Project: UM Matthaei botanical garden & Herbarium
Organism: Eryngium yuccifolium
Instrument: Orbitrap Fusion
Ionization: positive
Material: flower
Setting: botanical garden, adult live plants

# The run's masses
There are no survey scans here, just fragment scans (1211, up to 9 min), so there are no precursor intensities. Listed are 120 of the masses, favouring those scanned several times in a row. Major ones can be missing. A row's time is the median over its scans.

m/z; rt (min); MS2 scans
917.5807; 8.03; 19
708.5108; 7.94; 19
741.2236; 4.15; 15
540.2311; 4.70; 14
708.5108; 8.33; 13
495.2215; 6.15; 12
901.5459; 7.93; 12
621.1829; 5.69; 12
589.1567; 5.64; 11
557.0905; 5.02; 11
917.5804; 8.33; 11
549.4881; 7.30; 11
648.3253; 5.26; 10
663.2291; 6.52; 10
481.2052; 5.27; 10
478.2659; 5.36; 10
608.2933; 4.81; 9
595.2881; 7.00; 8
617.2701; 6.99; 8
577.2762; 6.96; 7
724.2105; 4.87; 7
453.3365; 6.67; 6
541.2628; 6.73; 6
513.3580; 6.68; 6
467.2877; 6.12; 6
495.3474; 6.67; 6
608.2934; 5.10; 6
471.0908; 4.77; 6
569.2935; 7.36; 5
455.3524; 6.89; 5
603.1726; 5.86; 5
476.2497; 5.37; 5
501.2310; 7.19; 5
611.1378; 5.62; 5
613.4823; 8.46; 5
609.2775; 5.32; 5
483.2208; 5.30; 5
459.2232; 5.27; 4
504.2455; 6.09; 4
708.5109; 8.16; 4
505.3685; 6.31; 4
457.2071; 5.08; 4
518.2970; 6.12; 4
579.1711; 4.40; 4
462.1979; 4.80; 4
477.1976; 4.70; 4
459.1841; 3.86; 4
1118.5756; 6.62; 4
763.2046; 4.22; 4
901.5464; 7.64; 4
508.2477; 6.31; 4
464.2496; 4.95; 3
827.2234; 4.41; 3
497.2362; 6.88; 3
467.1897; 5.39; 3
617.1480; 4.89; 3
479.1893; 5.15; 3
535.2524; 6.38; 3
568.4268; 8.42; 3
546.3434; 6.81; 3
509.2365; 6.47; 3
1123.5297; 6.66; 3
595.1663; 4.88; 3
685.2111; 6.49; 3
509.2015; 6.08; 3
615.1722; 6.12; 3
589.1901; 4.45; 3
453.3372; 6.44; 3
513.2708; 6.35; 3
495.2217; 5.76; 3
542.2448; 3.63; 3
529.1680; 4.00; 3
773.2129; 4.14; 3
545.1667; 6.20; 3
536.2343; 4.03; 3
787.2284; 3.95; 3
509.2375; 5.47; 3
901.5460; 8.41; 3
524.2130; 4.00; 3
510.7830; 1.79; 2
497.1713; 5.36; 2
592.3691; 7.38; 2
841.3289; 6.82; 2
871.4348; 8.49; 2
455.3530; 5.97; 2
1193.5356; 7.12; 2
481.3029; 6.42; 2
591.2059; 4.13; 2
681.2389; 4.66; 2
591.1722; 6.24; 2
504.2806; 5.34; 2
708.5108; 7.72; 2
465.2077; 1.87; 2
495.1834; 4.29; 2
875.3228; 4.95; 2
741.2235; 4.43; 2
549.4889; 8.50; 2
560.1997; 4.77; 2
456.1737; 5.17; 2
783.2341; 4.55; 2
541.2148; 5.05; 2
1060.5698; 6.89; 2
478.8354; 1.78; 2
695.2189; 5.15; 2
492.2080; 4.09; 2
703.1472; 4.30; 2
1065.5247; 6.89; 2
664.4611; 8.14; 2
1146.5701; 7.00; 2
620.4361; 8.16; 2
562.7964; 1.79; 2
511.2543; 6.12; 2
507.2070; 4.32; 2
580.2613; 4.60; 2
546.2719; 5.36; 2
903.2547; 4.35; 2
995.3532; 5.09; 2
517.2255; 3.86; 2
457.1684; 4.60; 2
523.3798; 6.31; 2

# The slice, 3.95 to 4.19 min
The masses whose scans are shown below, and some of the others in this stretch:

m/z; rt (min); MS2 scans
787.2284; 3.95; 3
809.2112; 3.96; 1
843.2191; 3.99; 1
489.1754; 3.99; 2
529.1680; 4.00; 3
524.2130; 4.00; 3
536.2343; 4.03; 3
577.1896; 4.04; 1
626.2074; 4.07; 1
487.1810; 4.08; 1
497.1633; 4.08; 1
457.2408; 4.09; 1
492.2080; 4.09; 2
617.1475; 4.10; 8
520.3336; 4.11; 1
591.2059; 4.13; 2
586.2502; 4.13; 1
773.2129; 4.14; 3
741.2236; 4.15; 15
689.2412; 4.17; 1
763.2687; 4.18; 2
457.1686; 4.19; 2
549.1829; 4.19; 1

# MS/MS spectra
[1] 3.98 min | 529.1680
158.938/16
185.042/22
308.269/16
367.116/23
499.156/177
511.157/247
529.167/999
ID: Likely formula C25H30O11 ([M+Na]+, ion C25H30NaO11+). Estimated probability 0.99.
Fragment ions: 529.167 C25H30NaO11+ (precursor); 511.157 C25H28NaO10+ loss of H2O; 499.156 C24H28NaO10+ loss of CH2O; 367.116 C19H20NaO6+; 185.042 C6H10NaO5+

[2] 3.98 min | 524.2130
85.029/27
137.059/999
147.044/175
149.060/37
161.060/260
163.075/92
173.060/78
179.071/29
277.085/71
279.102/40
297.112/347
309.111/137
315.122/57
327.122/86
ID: Elutes with scan 1, and the two masses fit one molecule, C25H30O11, as [M+Na]+ there and [M+NH4]+ here. The ion is then C25H34NO11+.
Ranked candidates for C25H30O11 [M+NH4]+: COc1cc(C2Oc3c(OC4OC(CO)C(O)C(O)C4O)cc(C=CCO)cc3C2CO)ccc1O 6%; COc1cc(C2Oc3cc(C=CCO)ccc3OC2CO)ccc1OC1OC(CO)C(O)C(O)C1O (in silico) 4%; something else 90%
Fragment ions: 327.122 C19H19O5+; 315.122 C18H19O5+; 297.112 C18H17O4+; 279.102 C18H15O3+; 277.085 C18H13O3+; 173.060 C11H9O2+; 163.075 C10H11O2+; 161.060 C10H9O2+; 147.044 C9H7O2+; 137.059 C8H9O2+

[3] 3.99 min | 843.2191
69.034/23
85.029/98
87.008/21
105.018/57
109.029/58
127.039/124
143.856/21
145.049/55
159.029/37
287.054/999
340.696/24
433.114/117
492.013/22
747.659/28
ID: The ion is C36H43O23+. Estimated probability 0.98.
Fragment ions: 433.114 C21H21O10+; 287.054 C15H11O6+; 145.049 C6H9O4+; 127.039 C6H7O3+; 109.029 C6H5O2+; 105.018 C3H5O4+; 85.029 C4H5O2+

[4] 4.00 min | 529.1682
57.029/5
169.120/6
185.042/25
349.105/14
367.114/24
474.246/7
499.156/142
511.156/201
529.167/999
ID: Likely formula C25H30O11 ([M+Na]+, ion C25H30NaO11+). Estimated probability 0.99.
Fragment ions: 529.167 C25H30NaO11+ (precursor); 511.156 C25H28NaO10+ loss of H2O; 499.156 C24H28NaO10+ loss of CH2O; 367.114 C19H20NaO6+; 349.105 C19H18NaO5+; 185.042 C6H10NaO5+

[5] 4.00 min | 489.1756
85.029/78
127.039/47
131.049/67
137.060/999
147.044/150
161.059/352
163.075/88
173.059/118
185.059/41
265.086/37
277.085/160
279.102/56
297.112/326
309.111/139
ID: The ion is C25H29O10+. Estimated probability 1.00.
Fragment ions: 309.111 C19H17O4+; 297.112 C18H17O4+; 279.102 C18H15O3+; 277.085 C18H13O3+; 185.059 C12H9O2+; 173.059 C11H9O2+; 163.075 C10H11O2+; 161.059 C10H9O2+; 147.044 C9H7O2+; 137.060 C8H9O2+; 131.049 C9H7O+; 127.039 C6H7O3+; 85.029 C4H5O2+

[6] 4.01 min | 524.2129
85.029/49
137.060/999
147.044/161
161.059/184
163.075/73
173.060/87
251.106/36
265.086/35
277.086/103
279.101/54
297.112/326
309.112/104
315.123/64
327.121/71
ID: Appears at about the same time as scan 1, and the two masses fit one molecule, C25H30O11, as [M+Na]+ there and [M+NH4]+ here. So this ion is probably C25H34NO11+.
Ranked candidates for C25H30O11 [M+NH4]+: COc1cc(C2Oc3c(OC4OC(CO)C(O)C(O)C4O)cc(C=CCO)cc3C2CO)ccc1O 6%; COc1cc(C2Oc3cc(C=CCO)ccc3OC2CO)ccc1OC1OC(CO)C(O)C(O)C1O (in silico) 4%; something else 90%
Fragment ions: 315.123 C18H19O5+; 297.112 C18H17O4+; 279.101 C18H15O3+; 277.086 C18H13O3+; 173.060 C11H9O2+; 163.075 C10H11O2+; 161.059 C10H9O2+; 147.044 C9H7O2+; 137.060 C8H9O2+; 85.029 C4H5O2+

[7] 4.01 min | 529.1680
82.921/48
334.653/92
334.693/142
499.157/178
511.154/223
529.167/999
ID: Best ion formula, uncertain: C25H30NaO11+. A better scan would help confirm this.

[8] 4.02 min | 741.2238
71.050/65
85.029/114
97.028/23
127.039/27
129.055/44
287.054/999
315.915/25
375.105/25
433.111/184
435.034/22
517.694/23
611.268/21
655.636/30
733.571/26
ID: Likely formula C33H40O19 ([M+H]+, ion C33H41O19+). Estimated probability 0.99. Class: Flavonoids.
Ranked candidates for C33H40O19 [M+H]+: Kaempferol-3-Glucoside-2''-Rhamnoside-7-Rhamnoside, CC1OC(Oc2cc(O)c3c(=O)c(OC4OC(CO)C(O)C(O)C4OC4OC(C)C(O)C(O)C4O)c(-c4ccc(O)cc4)oc3c2)C(O)C(O)C1O 16%; CC1OC(Oc2cc(O)c3c(=O)c(OC4OC(C)C(O)C(O)C4OC4OC(CO)C(O)C(O)C4O)c(-c4ccc(O)cc4)oc3c2)C(O)C(O)C1O 10%; CC1OC(Oc2c(-c3ccc(O)cc3)oc3cc(OC4OC(CO)C(O)C(O)C4OC4OC(C)C(O)C(O)C4O)cc(O)c3c2=O)C(O)C(O)C1O 9%; CC1OC(Oc2cc(O)c3c(=O)c(OC4OC(C)C(OC5OC(CO)C(O)C(O)C5O)C(O)C4O)c(-c4ccc(O)cc4)oc3c2)C(O)C(O)C1O 8%; something else 57%
Fragment ions: 433.111 C21H21O10+; 287.054 C15H11O6+; 129.055 C6H9O3+; 85.029 C4H5O2+; 71.050 C4H7O+

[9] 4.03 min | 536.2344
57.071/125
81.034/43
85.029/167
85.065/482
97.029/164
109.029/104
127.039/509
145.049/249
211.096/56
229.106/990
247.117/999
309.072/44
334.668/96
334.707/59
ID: Likely formula C23H34O13 ([M+NH4]+, ion C23H38NO13+). Estimated probability 0.99. Class: Saccharolipids.
Fragment ions: 247.117 C11H19O6+; 229.106 C11H17O5+; 211.096 C11H15O4+; 145.049 C6H9O4+; 127.039 C6H7O3+; 109.029 C6H5O2+; 97.029 C5H5O2+; 85.065 C5H9O+; 85.029 C4H5O2+; 81.034 C5H5O+; 57.071 C4H9+

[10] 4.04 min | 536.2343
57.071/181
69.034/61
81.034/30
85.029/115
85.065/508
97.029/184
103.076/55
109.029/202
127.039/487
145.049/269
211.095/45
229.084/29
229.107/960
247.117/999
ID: Likely formula C23H34O13 ([M+NH4]+, ion C23H38NO13+). Estimated probability 0.99.
Fragment ions: 247.117 C11H19O6+; 229.107 C11H17O5+; 145.049 C6H9O4+; 127.039 C6H7O3+; 109.029 C6H5O2+; 103.076 C5H11O2+; 97.029 C5H5O2+; 85.065 C5H9O+; 85.029 C4H5O2+; 69.034 C4H5O+; 57.071 C4H9+

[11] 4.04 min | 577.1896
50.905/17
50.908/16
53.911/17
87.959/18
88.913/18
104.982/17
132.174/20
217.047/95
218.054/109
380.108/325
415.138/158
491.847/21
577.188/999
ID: Likely formula C26H34O13 ([M+Na]+, ion C26H34NaO13+). Estimated probability 0.72.
Ranked candidates for C26H34O13 [M+Na]+: COc1cc(C(O)C(CO)Oc2c(OC)cc(C=CCO)cc2OC2OC(CO)C(O)C(O)C2O)ccc1O 14%; something else 86%
Fragment ions: 577.188 C26H34NaO13+ (precursor); 415.138 C20H24NaO8+; 380.108 C16H21NaO9+•; 218.054 C10H11NaO4+•; 217.047 C10H10NaO4+; 104.982 C2HO5+

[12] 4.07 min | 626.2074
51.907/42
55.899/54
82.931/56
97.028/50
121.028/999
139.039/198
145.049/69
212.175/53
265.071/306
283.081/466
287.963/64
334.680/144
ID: Likely formula C28H32O15 ([M+NH4]+, ion C28H36NO15+). Estimated probability 0.89.
Fragment ions: 283.081 C13H15O7+; 265.071 C13H13O6+; 145.049 C6H9O4+; 139.039 C7H7O3+; 121.028 C7H5O2+; 97.028 C5H5O2+

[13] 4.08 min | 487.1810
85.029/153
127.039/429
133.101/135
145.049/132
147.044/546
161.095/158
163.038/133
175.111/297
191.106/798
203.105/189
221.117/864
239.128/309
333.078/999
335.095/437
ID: Best ion formula, uncertain: C22H31O12+. Estimated probability 0.82.
Fragment ions: 239.128 C13H19O4+; 221.117 C13H17O3+; 191.106 C12H15O2+; 175.111 C12H15O+; 163.038 C9H7O3+; 161.095 C11H13O+; 147.044 C9H7O2+; 145.049 C6H9O4+; 133.101 C10H13+; 127.039 C6H7O3+; 85.029 C4H5O2+

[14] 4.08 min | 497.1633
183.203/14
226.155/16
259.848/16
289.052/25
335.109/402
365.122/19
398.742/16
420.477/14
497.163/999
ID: Best ion formula, uncertain: C21H30NaO12+. Estimated probability 0.73.
Ranked candidates for C21H30O12 [M+Na]+: O=C(CCc1ccccc1)OC1C(OC2(CO)OC(CO)C(O)C2O)OC(CO)C(O)C1O 16%; O=C(CCc1ccccc1)OC1C(O)C(CO)OC(OC2(CO)OC(CO)C(O)C2O)C1O 8%; something else 76%
Fragment ions: 497.163 C21H30NaO12+ (precursor); 365.122 C16H22NaO8+; 335.109 C15H20NaO7+; 289.052 C9H14NaO9+

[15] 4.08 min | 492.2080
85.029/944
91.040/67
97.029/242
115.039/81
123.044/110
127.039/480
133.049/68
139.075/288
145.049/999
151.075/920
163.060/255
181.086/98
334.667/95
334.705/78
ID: Level 3: C21H30O12 | [M+NH4]+ | c1(CC=C)ccc(OC2OC(COC3OC(CO)C(O)C(O)C3O)C(O)C(O)C2O)c(O)c1 or isomer Alternative with the same formula: 4-Allyl-o-phenylenebis(beta-D-glucopyranoside) (C=CCc1ccc(OC2OC(CO)C(O)C(O)C2O)c(OC2OC(CO)C(O)C(O)C2O)c1).
Fragment ions: 163.060 C6H11O5+; 151.075 C9H11O2+; 145.049 C6H9O4+; 127.039 C6H7O3+; 123.044 C7H7O2+; 97.029 C5H5O2+; 91.040 C3H7O3+; 85.029 C4H5O2+

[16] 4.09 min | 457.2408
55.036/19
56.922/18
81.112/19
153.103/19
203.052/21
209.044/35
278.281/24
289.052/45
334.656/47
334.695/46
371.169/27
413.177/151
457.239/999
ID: Likely formula C21H38O9 ([M+Na]+, ion C21H38NaO9+). A better scan would help confirm this. Estimated probability 0.93.
Fragment ions: 457.239 C21H38NaO9+ (precursor); 413.177 C18H30NaO9+ loss of C3H8; 289.052 C9H14NaO9+; 209.044 C10H9O5+; 203.052 C6H12NaO6+

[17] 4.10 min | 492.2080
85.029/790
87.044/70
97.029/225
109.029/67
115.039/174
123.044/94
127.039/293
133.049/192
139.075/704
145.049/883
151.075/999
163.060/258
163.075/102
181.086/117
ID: Likely C=CCc1ccc(OC2OC(COC3OC(CO)C(O)C(O)C3O)C(O)C(O)C2O)c(O)c1 or a close isomer (C21H30O12, [M+NH4]+). Estimated probability 0.79. Class: Organooxygen compounds.
Fragment ions: 181.086 C10H13O3+; 163.075 C10H11O2+; 163.060 C6H11O5+; 151.075 C9H11O2+; 145.049 C6H9O4+; 139.075 C8H11O2+; 133.049 C5H9O4+; 127.039 C6H7O3+; 123.044 C7H7O2+; 115.039 C5H7O3+; 109.029 C6H5O2+; 97.029 C5H5O2+; 87.044 C4H7O2+; 85.029 C4H5O2+

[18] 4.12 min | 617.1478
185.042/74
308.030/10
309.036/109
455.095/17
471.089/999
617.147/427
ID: [M+Na]+ of C27H30O15: Kaempferol-3-O-glucoside-7-O-rhamnoside, CC1OC(Oc2cc(O)c3c(=O)c(OC4OC(CO)C(O)C(O)C4O)c(-c4ccc(O)cc4)oc3c2)C(O)C(O)C1O, or an isomer much like it. Estimated probability 0.95.
Ranked candidates for C27H30O15 [M+Na]+: Kaempferol-3-O-glucoside-7-O-rhamnoside, CC1OC(Oc2cc(O)c3c(=O)c(OC4OC(CO)C(O)C(O)C4O)c(-c4ccc(O)cc4)oc3c2)C(O)C(O)C1O 31%; kaempferol 3-O-rhamnoside-7-O-glucoside, CC1OC(Oc2c(-c3ccc(O)cc3)oc3cc(OC4OC(CO)C(O)C(O)C4O)cc(O)c3c2=O)C(O)C(O)C1O 11%; CC1OC(Oc2cc(O)cc3oc(-c4ccc(O)cc4)c(OC4OC(CO)C(O)C(O)C4O)c(=O)c23)C(O)C(O)C1O 3%; something else 55%
Fragment ions: 617.147 C27H30NaO15+ (precursor); 471.089 C21H20NaO11+; 309.036 C15H10NaO6+; 185.042 C6H10NaO5+

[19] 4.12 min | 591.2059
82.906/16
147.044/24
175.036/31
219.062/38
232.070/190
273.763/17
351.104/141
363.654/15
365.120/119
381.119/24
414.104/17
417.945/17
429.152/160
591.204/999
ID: Tentatively Citrusin B, COc1cc(C(O)C(CO)Oc2c(OC)cc(C=CCO)cc2OC)ccc1OC1OC(CO)C(O)C(O)C1O or a related isomer (C27H36O13, [M+Na]+). Estimated probability 0.59. Class: Lignan glycosides.
Fragment ions: 591.204 C27H36NaO13+ (precursor); 429.152 C21H26NaO8+; 381.119 C18H21O9+; 365.120 C16H22NaO8+; 351.104 C15H20NaO8+; 232.070 C11H13NaO4+•; 219.062 C10H12NaO4+; 175.036 C8H8NaO3+; 147.044 C9H7O2+

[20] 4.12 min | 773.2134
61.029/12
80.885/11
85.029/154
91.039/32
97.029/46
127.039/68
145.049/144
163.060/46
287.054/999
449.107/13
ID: Likely formula C33H40O21 ([M+H]+, ion C33H41O21+). Estimated probability 0.98. Class: Flavonoids.
Ranked candidates for C33H40O21 [M+H]+: Kaempferol 3-sophorotrioside, O=c1c(OC2OC(CO)C(O)C(O)C2OC2OC(CO)C(O)C(O)C2OC2OC(CO)C(O)C(O)C2O)c(-c2ccc(O)cc2)oc2cc(O)cc(O)c12 13%; something else 87%
Fragment ions: 287.054 C15H11O6+; 163.060 C6H11O5+; 145.049 C6H9O4+; 127.039 C6H7O3+; 97.029 C5H5O2+; 85.029 C4H5O2+

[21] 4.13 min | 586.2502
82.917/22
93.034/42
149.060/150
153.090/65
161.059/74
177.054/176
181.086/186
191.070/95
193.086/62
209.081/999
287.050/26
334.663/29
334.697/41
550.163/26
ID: Elutes with scan 19, and together they fit one molecule, C27H36O13, as [M+Na]+ there and [M+NH4]+ here. Tentatively Citrusin B, COc1cc(C(O)C(CO)Oc2c(OC)cc(C=CCO)cc2OC)ccc1OC1OC(CO)C(O)C(O)C1O or a related isomer (C27H36O13, [M+NH4]+). Estimated probability 0.52.
Ranked candidates for C27H36O13 [M+NH4]+: Citrusin B, COc1cc(C(O)C(CO)Oc2c(OC)cc(C=CCO)cc2OC)ccc1OC1OC(CO)C(O)C(O)C1O 30%; Guaiacylglycerol beta-sinapyl ether 7-O-glucoside, COc1cc(C(OC2OC(CO)C(O)C(O)C2O)C(CO)Oc2c(OC)cc(C=CCO)cc2OC)ccc1O 11%; COc1cc(C(O)C(CO)Oc2c(OC)cc(C=CCOC3OC(CO)C(O)C(O)C3O)cc2OC)ccc1O 3%; something else 56%
Fragment ions: 209.081 C11H13O4+; 193.086 C11H13O3+; 191.070 C11H11O3+; 181.086 C10H13O3+; 177.054 C10H9O3+; 161.059 C10H9O2+; 153.090 C9H13O2+; 149.060 C9H9O2+; 93.034 C6H5O+

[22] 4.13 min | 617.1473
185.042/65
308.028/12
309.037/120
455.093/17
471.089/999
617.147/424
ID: [M+Na]+ of C27H30O15: Kaempferol-3-O-glucoside-7-O-rhamnoside, CC1OC(Oc2cc(O)c3c(=O)c(OC4OC(CO)C(O)C(O)C4O)c(-c4ccc(O)cc4)oc3c2)C(O)C(O)C1O, or an isomer much like it. Estimated probability 0.95.
Ranked candidates for C27H30O15 [M+Na]+: Kaempferol-3-O-glucoside-7-O-rhamnoside, CC1OC(Oc2cc(O)c3c(=O)c(OC4OC(CO)C(O)C(O)C4O)c(-c4ccc(O)cc4)oc3c2)C(O)C(O)C1O 31%; kaempferol 3-O-rhamnoside-7-O-glucoside, CC1OC(Oc2c(-c3ccc(O)cc3)oc3cc(OC4OC(CO)C(O)C(O)C4O)cc(O)c3c2=O)C(O)C(O)C1O 11%; CC1OC(Oc2cc(O)cc3oc(-c4ccc(O)cc4)c(OC4OC(CO)C(O)C(O)C4O)c(=O)c23)C(O)C(O)C1O 3%; something else 55%
Fragment ions: 617.147 C27H30NaO15+ (precursor); 471.089 C21H20NaO11+; 309.037 C15H10NaO6+; 185.042 C6H10NaO5+

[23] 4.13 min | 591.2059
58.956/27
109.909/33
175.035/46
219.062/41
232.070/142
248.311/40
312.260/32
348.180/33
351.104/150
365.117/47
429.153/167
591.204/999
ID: Likely formula C27H36O13 ([M+Na]+, ion C27H36NaO13+). Estimated probability 0.92. Class: Organooxygen compounds. A better scan would help confirm this.
Ranked candidates for C27H36O13 [M+Na]+: COc1cc(C(=O)C(CO)Oc2c(OC)cc(CCCO)cc2OC)ccc1OC1OC(CO)C(O)C(O)C1O (in silico) 17%; something else 83%
Fragment ions: 591.204 C27H36NaO13+ (precursor); 429.153 C21H26NaO8+; 351.104 C15H20NaO8+; 232.070 C11H13NaO4+•

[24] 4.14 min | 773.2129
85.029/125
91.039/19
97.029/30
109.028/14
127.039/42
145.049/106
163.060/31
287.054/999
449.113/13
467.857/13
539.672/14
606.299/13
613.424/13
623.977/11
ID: The ion is C33H41O21+. Estimated probability 1.00. Class: Flavonoids.
Fragment ions: 287.054 C15H11O6+; 145.049 C6H9O4+; 127.039 C6H7O3+; 85.029 C4H5O2+

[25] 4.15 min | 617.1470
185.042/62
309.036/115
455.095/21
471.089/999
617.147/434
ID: [M+Na]+ of C27H30O15: Kaempferol-3-O-glucoside-7-O-rhamnoside, CC1OC(Oc2cc(O)c3c(=O)c(OC4OC(CO)C(O)C(O)C4O)c(-c4ccc(O)cc4)oc3c2)C(O)C(O)C1O, or an isomer much like it. Estimated probability 0.95. Class: Flavonoids.
Ranked candidates for C27H30O15 [M+Na]+: Kaempferol-3-O-glucoside-7-O-rhamnoside, CC1OC(Oc2cc(O)c3c(=O)c(OC4OC(CO)C(O)C(O)C4O)c(-c4ccc(O)cc4)oc3c2)C(O)C(O)C1O 31%; kaempferol 3-O-rhamnoside-7-O-glucoside, CC1OC(Oc2c(-c3ccc(O)cc3)oc3cc(OC4OC(CO)C(O)C(O)C4O)cc(O)c3c2=O)C(O)C(O)C1O 11%; CC1OC(Oc2cc(O)cc3oc(-c4ccc(O)cc4)c(OC4OC(CO)C(O)C(O)C4O)c(=O)c23)C(O)C(O)C1O 3%; something else 55%
Fragment ions: 617.147 C27H30NaO15+ (precursor); 471.089 C21H20NaO11+; 309.036 C15H10NaO6+; 185.042 C6H10NaO5+

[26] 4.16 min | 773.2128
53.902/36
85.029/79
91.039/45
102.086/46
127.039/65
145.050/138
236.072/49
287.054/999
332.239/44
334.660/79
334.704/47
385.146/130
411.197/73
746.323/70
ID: Likely formula C33H40O21 ([M+H]+, ion C33H41O21+). Estimated probability 0.94. Class: Flavonoids.
Ranked candidates for C33H40O21 [M+H]+: Kaempferol 3-sophorotrioside, O=c1c(OC2OC(CO)C(O)C(O)C2OC2OC(CO)C(O)C(O)C2OC2OC(CO)C(O)C(O)C2O)c(-c2ccc(O)cc2)oc2cc(O)cc(O)c12 13%; something else 87%
Fragment ions: 411.197 C28H27O3+; 287.054 C15H11O6+; 145.050 C6H9O4+; 127.039 C6H7O3+; 91.039 C3H7O3+; 85.029 C4H5O2+

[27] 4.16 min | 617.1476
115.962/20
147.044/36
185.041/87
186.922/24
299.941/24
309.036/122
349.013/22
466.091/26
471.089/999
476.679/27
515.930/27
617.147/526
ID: [M+Na]+ of C27H30O15: Kaempferol-3-O-glucoside-7-O-rhamnoside, CC1OC(Oc2cc(O)c3c(=O)c(OC4OC(CO)C(O)C(O)C4O)c(-c4ccc(O)cc4)oc3c2)C(O)C(O)C1O, or an isomer much like it. Estimated probability 0.94. Class: Flavonoids.
Ranked candidates for C27H30O15 [M+Na]+: Kaempferol-3-O-glucoside-7-O-rhamnoside, CC1OC(Oc2cc(O)c3c(=O)c(OC4OC(CO)C(O)C(O)C4O)c(-c4ccc(O)cc4)oc3c2)C(O)C(O)C1O 31%; kaempferol 3-O-rhamnoside-7-O-glucoside, CC1OC(Oc2c(-c3ccc(O)cc3)oc3cc(OC4OC(CO)C(O)C(O)C4O)cc(O)c3c2=O)C(O)C(O)C1O 11%; CC1OC(Oc2cc(O)cc3oc(-c4ccc(O)cc4)c(OC4OC(CO)C(O)C(O)C4O)c(=O)c23)C(O)C(O)C1O 3%; something else 55%
Fragment ions: 617.147 C27H30NaO15+ (precursor); 471.089 C21H20NaO11+; 309.036 C15H10NaO6+; 185.041 C6H10NaO5+

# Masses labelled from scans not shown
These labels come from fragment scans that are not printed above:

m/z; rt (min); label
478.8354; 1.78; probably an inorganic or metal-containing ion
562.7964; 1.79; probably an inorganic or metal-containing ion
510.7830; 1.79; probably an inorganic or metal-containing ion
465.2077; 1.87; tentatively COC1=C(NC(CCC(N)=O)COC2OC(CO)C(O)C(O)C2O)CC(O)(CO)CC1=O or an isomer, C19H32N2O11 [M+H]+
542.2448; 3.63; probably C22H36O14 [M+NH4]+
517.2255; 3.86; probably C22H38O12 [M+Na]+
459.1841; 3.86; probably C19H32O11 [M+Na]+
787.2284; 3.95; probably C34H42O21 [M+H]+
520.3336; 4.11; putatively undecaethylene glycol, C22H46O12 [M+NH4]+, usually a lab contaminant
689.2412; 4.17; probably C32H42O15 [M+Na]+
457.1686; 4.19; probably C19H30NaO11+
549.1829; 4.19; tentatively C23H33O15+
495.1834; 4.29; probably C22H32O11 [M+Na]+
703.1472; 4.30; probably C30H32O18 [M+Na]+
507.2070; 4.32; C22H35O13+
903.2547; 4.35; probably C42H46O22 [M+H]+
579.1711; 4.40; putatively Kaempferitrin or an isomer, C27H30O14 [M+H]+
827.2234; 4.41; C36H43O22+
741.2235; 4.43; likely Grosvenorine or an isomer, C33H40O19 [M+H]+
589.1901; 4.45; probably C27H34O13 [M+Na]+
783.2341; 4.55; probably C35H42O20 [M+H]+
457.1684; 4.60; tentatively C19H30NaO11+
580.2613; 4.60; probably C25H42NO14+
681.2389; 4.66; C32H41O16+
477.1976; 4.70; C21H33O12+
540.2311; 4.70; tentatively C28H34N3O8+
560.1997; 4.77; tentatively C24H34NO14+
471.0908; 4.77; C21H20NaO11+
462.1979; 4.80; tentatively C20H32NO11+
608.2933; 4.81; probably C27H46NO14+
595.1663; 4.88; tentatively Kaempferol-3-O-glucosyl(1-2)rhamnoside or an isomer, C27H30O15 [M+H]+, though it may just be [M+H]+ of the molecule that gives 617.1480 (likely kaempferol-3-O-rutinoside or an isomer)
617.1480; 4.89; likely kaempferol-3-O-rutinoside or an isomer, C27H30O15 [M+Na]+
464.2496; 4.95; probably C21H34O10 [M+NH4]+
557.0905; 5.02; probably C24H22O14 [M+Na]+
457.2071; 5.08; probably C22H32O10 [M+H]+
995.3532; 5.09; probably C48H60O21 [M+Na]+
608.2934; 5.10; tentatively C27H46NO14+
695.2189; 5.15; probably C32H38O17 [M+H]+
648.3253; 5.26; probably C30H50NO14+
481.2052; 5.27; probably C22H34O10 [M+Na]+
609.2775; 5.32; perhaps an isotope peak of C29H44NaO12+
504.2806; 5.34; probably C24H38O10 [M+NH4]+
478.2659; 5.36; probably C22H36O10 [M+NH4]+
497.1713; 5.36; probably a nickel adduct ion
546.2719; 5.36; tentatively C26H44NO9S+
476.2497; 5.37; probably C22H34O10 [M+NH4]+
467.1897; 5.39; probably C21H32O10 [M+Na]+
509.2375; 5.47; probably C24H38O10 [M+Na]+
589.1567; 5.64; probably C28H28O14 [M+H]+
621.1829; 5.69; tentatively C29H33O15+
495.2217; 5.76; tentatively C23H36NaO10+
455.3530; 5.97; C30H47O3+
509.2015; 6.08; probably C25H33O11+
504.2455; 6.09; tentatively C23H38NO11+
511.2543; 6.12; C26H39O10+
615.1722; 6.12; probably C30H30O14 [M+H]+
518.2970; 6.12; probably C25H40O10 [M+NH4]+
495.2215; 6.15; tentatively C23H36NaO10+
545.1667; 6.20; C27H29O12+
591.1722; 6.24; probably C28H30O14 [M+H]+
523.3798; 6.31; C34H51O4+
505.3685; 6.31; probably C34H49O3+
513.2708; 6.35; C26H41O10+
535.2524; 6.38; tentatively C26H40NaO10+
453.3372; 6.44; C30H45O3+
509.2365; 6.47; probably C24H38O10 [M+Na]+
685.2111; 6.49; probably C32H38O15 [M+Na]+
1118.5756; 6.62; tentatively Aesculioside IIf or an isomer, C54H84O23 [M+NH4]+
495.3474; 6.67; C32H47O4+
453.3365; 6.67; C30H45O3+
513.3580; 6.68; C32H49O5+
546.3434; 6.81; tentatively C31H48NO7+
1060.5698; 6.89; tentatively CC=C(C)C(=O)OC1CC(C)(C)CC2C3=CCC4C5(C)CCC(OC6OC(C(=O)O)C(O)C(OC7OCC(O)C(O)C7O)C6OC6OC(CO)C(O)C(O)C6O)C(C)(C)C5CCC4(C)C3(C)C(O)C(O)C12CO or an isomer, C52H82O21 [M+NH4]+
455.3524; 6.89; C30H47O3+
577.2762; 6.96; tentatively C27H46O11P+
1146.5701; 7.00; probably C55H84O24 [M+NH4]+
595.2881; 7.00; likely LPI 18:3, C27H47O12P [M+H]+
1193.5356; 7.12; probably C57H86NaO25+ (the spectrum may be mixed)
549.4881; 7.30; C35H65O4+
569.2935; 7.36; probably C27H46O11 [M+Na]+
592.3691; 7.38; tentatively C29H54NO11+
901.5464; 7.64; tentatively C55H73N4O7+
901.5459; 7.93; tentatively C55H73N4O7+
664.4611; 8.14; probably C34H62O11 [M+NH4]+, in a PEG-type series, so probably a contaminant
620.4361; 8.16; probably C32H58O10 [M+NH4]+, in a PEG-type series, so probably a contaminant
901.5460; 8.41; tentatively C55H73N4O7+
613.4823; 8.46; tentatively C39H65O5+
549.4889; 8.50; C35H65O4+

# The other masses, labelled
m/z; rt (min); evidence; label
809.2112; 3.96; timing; probably [M+Na]+ of the molecule that gives 787.2284 (C34H42O21)
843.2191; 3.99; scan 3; C36H43O23+
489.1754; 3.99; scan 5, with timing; probably [M+H-H2O]+ of the molecule that gives 524.2130 (C25H30O11)
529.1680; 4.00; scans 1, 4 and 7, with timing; probably [M+Na]+ of the molecule that gives 524.2130 (C25H30O11)
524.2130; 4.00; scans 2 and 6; probably C25H30O11 [M+NH4]+
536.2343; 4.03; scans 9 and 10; probably C23H34O13 [M+NH4]+
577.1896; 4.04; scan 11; probably C26H34O13 [M+Na]+
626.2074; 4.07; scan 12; probably C28H32O15 [M+NH4]+
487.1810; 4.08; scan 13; tentatively C22H31O12+
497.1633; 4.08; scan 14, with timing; probably [M+Na]+ of the molecule that gives 492.2080 (C21H30O12)
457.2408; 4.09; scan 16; probably C21H38O9 [M+Na]+
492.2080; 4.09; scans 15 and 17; likely C=CCc1ccc(OC2OC(COC3OC(CO)C(O)C(O)C3O)C(O)C(O)C2O)c(O)c1 or an isomer, C21H30O12 [M+NH4]+
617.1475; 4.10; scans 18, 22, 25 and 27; Kaempferol-3-O-glucoside-7-O-rhamnoside or an isomer, C27H30O15 [M+Na]+
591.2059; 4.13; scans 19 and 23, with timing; probably [M+Na]+ of the molecule that gives 586.2502 (tentatively Citrusin B or an isomer)
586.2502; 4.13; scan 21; tentatively Citrusin B or an isomer, C27H36O13 [M+NH4]+
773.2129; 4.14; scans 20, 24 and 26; probably C33H40O21 [M+H]+
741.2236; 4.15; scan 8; probably C33H40O19 [M+H]+
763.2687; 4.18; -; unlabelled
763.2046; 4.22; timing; probably [M+Na]+ of the molecule that gives 741.2236 (C33H40O19)
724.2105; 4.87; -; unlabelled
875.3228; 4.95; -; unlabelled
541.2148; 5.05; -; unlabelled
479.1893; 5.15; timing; probably [M+Na]+ of the molecule that gives 457.2071 (C22H32O10)
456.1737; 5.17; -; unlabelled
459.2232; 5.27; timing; probably [M+H]+ of the molecule that gives 481.2052 (C22H34O10)
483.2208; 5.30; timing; probably [M+Na]+ of the molecule that gives 478.2659 (C22H36O10)
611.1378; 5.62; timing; probably [M+Na]+ of the molecule that gives 589.1567 (C28H28O14)
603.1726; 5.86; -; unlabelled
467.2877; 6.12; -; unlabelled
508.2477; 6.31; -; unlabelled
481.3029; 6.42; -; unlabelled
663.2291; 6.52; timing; probably [M+H]+ of the molecule that gives 685.2111 (C32H38O15)
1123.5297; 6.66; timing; probably [M+Na]+ of the molecule that gives 1118.5756 (tentatively Aesculioside IIf or an isomer)
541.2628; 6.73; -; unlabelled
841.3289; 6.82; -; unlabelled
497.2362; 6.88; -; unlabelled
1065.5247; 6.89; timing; probably [M+Na]+ of the molecule that gives 1060.5698 (C52H82O21)
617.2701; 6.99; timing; probably [M+Na]+ of the molecule that gives 595.2881 (likely LPI 18:3)
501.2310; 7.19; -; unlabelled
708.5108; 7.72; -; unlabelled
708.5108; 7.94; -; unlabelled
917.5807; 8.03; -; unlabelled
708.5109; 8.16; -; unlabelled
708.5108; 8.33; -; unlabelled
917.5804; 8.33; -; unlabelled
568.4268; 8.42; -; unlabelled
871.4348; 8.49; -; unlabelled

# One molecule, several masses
- At 3.95 min, 2 masses probably come from one molecule, C34H42O21: 787.2284 [M+H]+ and 809.2112 [M+Na]+.
- At 4.00 min, 3 masses probably come from one molecule, C25H30O11: 524.2130 [M+NH4]+, 529.1680 [M+Na]+ and 489.1754 [M+H-H2O]+.
- At 4.09 min, 2 masses probably come from one molecule, likely C=CCc1ccc(OC2OC(COC3OC(CO)C(O)C(O)C3O)C(O)C(O)C2O)c(O)c1 or an isomer (C21H30O12): 492.2080 [M+NH4]+ and 497.1633 [M+Na]+.
- At 4.13 min, 2 masses probably come from one molecule, tentatively Citrusin B or an isomer (C27H36O13): 586.2502 [M+NH4]+ and 591.2059 [M+Na]+.
- At 4.15 min, 2 masses probably come from one molecule, C33H40O19: 741.2236 [M+H]+ and 763.2046 [M+Na]+.
- At 5.08 min, 2 masses probably come from one molecule, C22H32O10: 457.2071 [M+H]+ and 479.1893 [M+Na]+.
- At 5.27 min, 2 masses probably come from one molecule, C22H34O10: 481.2052 [M+Na]+ and 459.2232 [M+H]+.
- At 5.36 min, 2 masses probably come from one molecule, C22H36O10: 478.2659 [M+NH4]+ and 483.2208 [M+Na]+.
- At 5.64 min, 2 masses probably come from one molecule, C28H28O14: 589.1567 [M+H]+ and 611.1378 [M+Na]+.
- At 6.49 min, 2 masses probably come from one molecule, C32H38O15: 685.2111 [M+Na]+ and 663.2291 [M+H]+.
- At 6.62 min, 2 masses probably come from one molecule, tentatively Aesculioside IIf or an isomer (C54H84O23): 1118.5756 [M+NH4]+ and 1123.5297 [M+Na]+.
- At 6.89 min, 2 masses probably come from one molecule, tentatively CC=C(C)C(=O)OC1CC(C)(C)CC2C3=CCC4C5(C)CCC(OC6OC(C(=O)O)C(O)C(OC7OCC(O)C(O)C7O)C6OC6OC(CO)C(O)C(O)C6O)C(C)(C)C5CCC4(C)C3(C)C(O)C(O)C12CO or an isomer (C52H82O21): 1060.5698 [M+NH4]+ and 1065.5247 [M+Na]+.
- At 7.00 min, 2 masses probably come from one molecule, likely LPI 18:3 (C27H47O12P): 595.2881 [M+H]+ and 617.2701 [M+Na]+.